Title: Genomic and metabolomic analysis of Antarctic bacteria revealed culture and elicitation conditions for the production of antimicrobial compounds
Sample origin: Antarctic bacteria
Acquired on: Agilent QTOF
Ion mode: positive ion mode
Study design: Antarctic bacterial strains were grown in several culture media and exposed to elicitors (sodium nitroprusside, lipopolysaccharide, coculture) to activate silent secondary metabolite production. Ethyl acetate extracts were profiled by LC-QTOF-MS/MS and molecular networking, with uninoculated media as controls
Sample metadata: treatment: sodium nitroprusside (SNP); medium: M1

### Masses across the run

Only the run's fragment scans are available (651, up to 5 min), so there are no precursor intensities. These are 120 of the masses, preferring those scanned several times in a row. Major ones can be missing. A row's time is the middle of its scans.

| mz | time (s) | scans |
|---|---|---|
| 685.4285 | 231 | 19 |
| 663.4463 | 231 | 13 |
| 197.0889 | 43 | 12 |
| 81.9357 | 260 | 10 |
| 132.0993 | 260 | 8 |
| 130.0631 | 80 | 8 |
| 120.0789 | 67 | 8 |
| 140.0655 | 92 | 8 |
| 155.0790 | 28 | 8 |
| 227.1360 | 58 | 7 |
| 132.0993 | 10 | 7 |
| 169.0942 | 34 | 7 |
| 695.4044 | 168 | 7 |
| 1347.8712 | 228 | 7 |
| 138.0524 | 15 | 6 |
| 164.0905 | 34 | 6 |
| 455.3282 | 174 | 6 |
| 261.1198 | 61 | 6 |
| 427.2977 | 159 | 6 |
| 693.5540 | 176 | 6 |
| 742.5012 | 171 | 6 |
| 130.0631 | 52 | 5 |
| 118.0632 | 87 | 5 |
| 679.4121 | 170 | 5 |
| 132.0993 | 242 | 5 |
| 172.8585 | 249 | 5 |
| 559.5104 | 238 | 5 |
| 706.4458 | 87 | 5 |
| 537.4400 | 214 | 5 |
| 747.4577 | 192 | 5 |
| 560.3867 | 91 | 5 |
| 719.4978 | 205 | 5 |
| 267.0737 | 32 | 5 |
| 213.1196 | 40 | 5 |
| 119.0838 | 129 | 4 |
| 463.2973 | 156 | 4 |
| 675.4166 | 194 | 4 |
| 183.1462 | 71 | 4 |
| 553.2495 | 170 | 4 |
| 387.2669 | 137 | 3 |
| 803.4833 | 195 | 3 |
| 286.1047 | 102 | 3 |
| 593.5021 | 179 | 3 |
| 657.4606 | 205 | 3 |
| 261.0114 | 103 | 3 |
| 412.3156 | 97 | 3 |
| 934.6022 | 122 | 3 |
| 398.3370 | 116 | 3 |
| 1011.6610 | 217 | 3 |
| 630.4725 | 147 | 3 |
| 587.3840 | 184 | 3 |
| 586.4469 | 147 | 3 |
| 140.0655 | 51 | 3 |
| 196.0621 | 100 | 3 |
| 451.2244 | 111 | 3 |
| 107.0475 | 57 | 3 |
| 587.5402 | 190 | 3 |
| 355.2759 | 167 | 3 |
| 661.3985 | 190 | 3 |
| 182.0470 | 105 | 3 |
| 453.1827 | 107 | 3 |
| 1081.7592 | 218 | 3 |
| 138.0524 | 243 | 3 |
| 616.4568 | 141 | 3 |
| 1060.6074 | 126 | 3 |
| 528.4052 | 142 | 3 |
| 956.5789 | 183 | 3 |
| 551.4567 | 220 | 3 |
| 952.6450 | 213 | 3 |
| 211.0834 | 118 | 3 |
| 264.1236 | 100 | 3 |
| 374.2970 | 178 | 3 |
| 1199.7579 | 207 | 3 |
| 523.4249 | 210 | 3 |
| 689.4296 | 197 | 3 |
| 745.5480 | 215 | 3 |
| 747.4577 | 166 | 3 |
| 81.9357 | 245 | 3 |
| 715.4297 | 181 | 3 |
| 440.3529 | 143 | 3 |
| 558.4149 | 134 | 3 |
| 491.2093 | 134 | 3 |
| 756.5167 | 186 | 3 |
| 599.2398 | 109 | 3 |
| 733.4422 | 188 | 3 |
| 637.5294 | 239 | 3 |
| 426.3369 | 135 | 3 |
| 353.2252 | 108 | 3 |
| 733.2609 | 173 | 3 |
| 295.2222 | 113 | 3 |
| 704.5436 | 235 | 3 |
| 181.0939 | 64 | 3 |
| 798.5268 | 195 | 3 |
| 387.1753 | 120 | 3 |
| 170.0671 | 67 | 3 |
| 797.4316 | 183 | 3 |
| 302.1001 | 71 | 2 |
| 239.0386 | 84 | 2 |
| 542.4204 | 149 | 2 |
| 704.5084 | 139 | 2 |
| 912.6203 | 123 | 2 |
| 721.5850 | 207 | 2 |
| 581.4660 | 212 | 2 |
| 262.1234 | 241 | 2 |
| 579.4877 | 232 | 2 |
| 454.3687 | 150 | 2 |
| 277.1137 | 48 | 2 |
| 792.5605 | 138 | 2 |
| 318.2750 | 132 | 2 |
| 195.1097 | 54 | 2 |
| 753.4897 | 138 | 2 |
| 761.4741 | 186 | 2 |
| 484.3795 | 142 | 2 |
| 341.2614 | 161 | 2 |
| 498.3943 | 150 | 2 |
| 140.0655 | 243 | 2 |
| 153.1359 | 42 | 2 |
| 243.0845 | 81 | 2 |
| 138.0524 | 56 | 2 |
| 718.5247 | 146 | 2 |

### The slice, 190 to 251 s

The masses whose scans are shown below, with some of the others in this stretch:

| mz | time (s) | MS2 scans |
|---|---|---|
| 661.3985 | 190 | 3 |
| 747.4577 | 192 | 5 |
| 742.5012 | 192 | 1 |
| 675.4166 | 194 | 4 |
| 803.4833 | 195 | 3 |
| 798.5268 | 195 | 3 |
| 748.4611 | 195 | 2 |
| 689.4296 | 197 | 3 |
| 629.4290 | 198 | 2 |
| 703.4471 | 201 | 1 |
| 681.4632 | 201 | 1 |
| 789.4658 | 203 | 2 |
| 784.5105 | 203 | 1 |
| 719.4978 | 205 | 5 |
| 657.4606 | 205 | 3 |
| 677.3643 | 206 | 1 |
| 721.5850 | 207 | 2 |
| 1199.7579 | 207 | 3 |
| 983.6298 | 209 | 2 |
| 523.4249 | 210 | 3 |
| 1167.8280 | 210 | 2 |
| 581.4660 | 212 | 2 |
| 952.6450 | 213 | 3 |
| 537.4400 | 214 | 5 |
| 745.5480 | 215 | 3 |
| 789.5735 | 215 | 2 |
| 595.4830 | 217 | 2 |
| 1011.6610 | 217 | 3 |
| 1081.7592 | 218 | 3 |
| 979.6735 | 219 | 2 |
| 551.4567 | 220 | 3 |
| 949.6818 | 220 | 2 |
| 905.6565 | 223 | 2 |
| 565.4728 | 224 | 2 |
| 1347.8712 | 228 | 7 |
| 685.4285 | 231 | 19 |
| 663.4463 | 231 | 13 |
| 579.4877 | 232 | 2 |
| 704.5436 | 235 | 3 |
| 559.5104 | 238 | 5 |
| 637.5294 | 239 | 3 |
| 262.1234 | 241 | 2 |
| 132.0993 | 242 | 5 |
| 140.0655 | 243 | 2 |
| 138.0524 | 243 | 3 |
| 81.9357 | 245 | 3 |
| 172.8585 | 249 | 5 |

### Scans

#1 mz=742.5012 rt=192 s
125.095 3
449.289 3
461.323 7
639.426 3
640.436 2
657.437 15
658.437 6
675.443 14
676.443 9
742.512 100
The ion is C40H72NO11+.
Assigned peaks: 125.095: C8H13O+; 449.289: C26H41O6+; 461.323: C28H45O5+; 639.426: C39H59O7+; 640.436: C35H62NO9+; 657.437: C39H61O8+; 675.443: C39H63O9+; 676.443: C38H62NO9+; 742.512: C40H72NO11+ precursor

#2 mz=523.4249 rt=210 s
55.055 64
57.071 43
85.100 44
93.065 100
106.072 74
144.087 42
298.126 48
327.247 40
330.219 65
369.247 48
Small ions: 85.100 C6H13+, 57.071 C4H9+, 55.055 C4H7+.

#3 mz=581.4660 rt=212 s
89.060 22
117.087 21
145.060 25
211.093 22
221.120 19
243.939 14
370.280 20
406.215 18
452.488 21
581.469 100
Small ions: 89.060 C4H9O2+.

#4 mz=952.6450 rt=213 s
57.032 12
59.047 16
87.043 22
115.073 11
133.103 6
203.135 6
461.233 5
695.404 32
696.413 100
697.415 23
Small ions: 87.043 C4H7O2+, 57.032 C3H5O+.

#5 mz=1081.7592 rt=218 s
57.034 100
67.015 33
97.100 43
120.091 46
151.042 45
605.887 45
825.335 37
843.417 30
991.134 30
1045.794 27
Small ions: 97.100 C7H13+, 57.034 C3H5O+.

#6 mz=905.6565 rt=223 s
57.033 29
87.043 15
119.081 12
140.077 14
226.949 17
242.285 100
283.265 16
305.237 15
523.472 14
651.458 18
Small ions: 87.043 C4H7O2+, 57.033 C3H5O+.

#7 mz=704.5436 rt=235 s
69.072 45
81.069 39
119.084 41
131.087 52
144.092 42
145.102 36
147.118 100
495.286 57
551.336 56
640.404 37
Best ion formula, uncertain: C42H74NO7+.

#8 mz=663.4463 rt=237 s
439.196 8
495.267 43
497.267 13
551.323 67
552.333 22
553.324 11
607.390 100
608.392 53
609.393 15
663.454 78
[M+H]+ of C42H63O4P, probably Tris(2,4-di-tert-butylphenyl)phosphate, CC(C)(C)c1ccc(OP(=O)(Oc2ccc(C(C)(C)C)cc2C(C)(C)C)Oc2ccc(C(C)(C)C)cc2C(C)(C)C)c(C(C)(C)C)c1. Class: Organic phosphoric acids and derivatives.
Assigned peaks: 495.267: C30H40O4P+; 551.323: C34H48O4P+; 607.390: C38H56O4P+ (loss of C4H8); 663.454: C42H64O4P+ precursor
Candidates for C42H63O4P [M+H]+, with the chance of each: Tris(2,4-di-tert-butylphenyl)phosphate, CC(C)(C)c1ccc(OP(=O)(Oc2ccc(C(C)(C)C)cc2C(C)(C)C)Oc2ccc(C(C)(C)C)cc2C(C)(C)C)c(C(C)(C)C)c1: 0.86; something else: 0.14

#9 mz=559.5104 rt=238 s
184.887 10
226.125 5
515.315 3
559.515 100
The ion is C34H68N2NaO2+. This ion alone may not settle the call.

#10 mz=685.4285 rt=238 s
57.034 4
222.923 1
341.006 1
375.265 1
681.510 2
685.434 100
Appears at about the same time as scan 8, and the two masses fit one molecule, C42H63O4P, as [M+H]+ there and [M+Na]+ here. So this ion is probably C42H63NaO4P+.
Assigned peaks: 57.034: C3H5O+; 685.434: C42H63NaO4P+ precursor

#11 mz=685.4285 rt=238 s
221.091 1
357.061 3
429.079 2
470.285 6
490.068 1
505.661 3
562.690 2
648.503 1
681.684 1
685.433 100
Appears at about the same time as scan 8, and together they fit one molecule, C42H63O4P, as [M+H]+ there and [M+Na]+ here. So this ion is probably C42H63NaO4P+.

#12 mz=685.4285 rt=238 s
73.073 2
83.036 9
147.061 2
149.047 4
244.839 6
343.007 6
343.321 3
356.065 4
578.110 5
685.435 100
Appears at about the same time as scan 8, and together they fit one molecule, C42H63O4P, as [M+H]+ there and [M+Na]+ here. The ion is then C42H63NaO4P+.

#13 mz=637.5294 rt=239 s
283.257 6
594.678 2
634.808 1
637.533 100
Best ion formula, uncertain: C39H74O4P+.

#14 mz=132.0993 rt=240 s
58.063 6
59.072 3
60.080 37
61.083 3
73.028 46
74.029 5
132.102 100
Ion C6H14NO2+, likely [M+H]+ of C6H13NO2; structure open.
Assigned peaks: 60.080: C3H10N+ (loss of C3H4O2); 73.028: C3H5O2+ (loss of C3H9N); 132.102: C6H14NO2+ precursor

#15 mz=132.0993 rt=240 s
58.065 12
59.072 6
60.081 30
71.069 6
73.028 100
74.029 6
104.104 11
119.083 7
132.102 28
Ion C6H14NO2+, likely [M+H]+ of C6H13NO2; structure open.
Assigned peaks: 58.065: C3H8N+ (loss of C3H6O2); 60.081: C3H10N+ (loss of C3H4O2); 73.028: C3H5O2+ (loss of C3H9N); 132.102: C6H14NO2+ precursor

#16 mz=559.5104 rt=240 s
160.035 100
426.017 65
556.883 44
The ion is C34H68N2NaO2+. This ion alone may not settle the call.

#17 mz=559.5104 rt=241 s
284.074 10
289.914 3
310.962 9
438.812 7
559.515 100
The ion is C34H68N2NaO2+. This ion alone may not settle the call.

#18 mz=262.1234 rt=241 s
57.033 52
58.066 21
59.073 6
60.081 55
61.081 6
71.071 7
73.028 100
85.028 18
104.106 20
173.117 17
Small ions: 104.106 C5H14NO+, 73.028 C3H5O2+, 60.081 C3H10N+, 58.066 C3H8N+, 57.033 C3H5O+.

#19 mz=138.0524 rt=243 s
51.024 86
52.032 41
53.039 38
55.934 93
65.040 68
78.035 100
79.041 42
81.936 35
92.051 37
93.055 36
Small ions: 65.040 C5H5+, 53.039 C4H5+.

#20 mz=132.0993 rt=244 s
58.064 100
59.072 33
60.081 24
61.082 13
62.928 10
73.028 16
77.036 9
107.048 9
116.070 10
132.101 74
Small ions: 116.070 C5H10NO2+, 60.081 C3H10N+, 58.064 C3H8N+.

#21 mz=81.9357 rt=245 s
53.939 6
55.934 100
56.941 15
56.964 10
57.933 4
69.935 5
Likely inorganic or metal-containing ion.

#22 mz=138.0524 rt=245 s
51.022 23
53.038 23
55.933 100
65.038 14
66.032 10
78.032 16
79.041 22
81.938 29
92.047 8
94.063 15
Mass differences fit CO2 to 94.063, C2H4O2 to 78.032.

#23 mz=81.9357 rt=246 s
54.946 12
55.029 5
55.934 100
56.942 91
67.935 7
Likely inorganic or metal-containing ion.

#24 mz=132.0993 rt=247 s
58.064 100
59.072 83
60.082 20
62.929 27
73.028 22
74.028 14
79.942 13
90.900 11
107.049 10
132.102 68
Small ions: 73.028 C3H5O2+, 58.064 C3H8N+.

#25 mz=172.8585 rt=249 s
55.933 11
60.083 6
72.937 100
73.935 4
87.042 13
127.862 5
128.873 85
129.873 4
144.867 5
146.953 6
Likely inorganic or metal-containing ion.

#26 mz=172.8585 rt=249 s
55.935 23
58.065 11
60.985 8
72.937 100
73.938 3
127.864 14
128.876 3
Likely inorganic or metal-containing ion.

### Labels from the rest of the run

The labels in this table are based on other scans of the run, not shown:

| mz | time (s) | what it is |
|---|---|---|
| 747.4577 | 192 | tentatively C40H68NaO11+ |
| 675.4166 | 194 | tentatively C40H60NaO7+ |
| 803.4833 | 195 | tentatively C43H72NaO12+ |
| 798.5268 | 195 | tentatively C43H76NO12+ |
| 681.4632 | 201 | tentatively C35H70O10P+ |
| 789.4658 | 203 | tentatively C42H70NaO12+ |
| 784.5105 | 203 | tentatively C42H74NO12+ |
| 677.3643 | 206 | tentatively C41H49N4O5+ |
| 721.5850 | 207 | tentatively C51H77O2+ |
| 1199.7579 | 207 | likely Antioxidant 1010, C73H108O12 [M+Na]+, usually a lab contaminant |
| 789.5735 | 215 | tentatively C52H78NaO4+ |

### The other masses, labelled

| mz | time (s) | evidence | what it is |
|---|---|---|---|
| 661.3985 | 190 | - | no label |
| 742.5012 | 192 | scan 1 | C40H72NO11+ |
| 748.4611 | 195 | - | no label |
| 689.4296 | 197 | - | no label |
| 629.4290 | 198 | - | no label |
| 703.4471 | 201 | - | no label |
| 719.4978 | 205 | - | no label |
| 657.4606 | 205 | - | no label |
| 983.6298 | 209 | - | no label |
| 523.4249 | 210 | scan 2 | no label |
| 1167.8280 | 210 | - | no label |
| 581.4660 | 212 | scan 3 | no label |
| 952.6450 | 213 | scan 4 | no label |
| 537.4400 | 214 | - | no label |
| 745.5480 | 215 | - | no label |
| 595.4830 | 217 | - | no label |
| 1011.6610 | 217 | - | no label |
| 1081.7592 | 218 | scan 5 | no label |
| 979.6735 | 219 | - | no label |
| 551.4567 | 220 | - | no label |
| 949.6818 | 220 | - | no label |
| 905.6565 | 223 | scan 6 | no label |
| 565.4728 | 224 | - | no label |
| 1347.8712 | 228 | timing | probably [2M+Na]+ of the molecule that gives 663.4463 (likely Tris(2,4-di-tert-butylphenyl)phosphate), usually a lab contaminant |
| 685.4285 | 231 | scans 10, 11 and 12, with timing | probably [M+Na]+ of the molecule that gives 663.4463 (likely Tris(2,4-di-tert-butylphenyl)phosphate), usually a lab contaminant |
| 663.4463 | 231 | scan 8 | likely Tris(2,4-di-tert-butylphenyl)phosphate, C42H63O4P [M+H]+, usually a lab contaminant |
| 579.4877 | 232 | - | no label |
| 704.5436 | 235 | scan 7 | tentatively C42H74NO7+ |
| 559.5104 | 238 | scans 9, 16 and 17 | probably C34H68N2NaO2+ |
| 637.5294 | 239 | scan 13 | tentatively C39H74O4P+ |
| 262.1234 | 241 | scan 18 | no label |
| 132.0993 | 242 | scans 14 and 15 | probably C6H13NO2 [M+H]+ |
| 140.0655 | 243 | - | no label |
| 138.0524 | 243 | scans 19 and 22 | no label |
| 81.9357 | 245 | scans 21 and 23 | probably an inorganic or metal-containing ion |
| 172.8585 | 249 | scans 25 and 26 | probably an inorganic or metal-containing ion |

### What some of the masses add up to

- At 231 s, 3 masses probably come from one molecule, likely Tris(2,4-di-tert-butylphenyl)phosphate (C42H63O4P), usually a lab contaminant: 663.4463 [M+H]+, 685.4285 [M+Na]+ and 1347.8712 [2M+Na]+.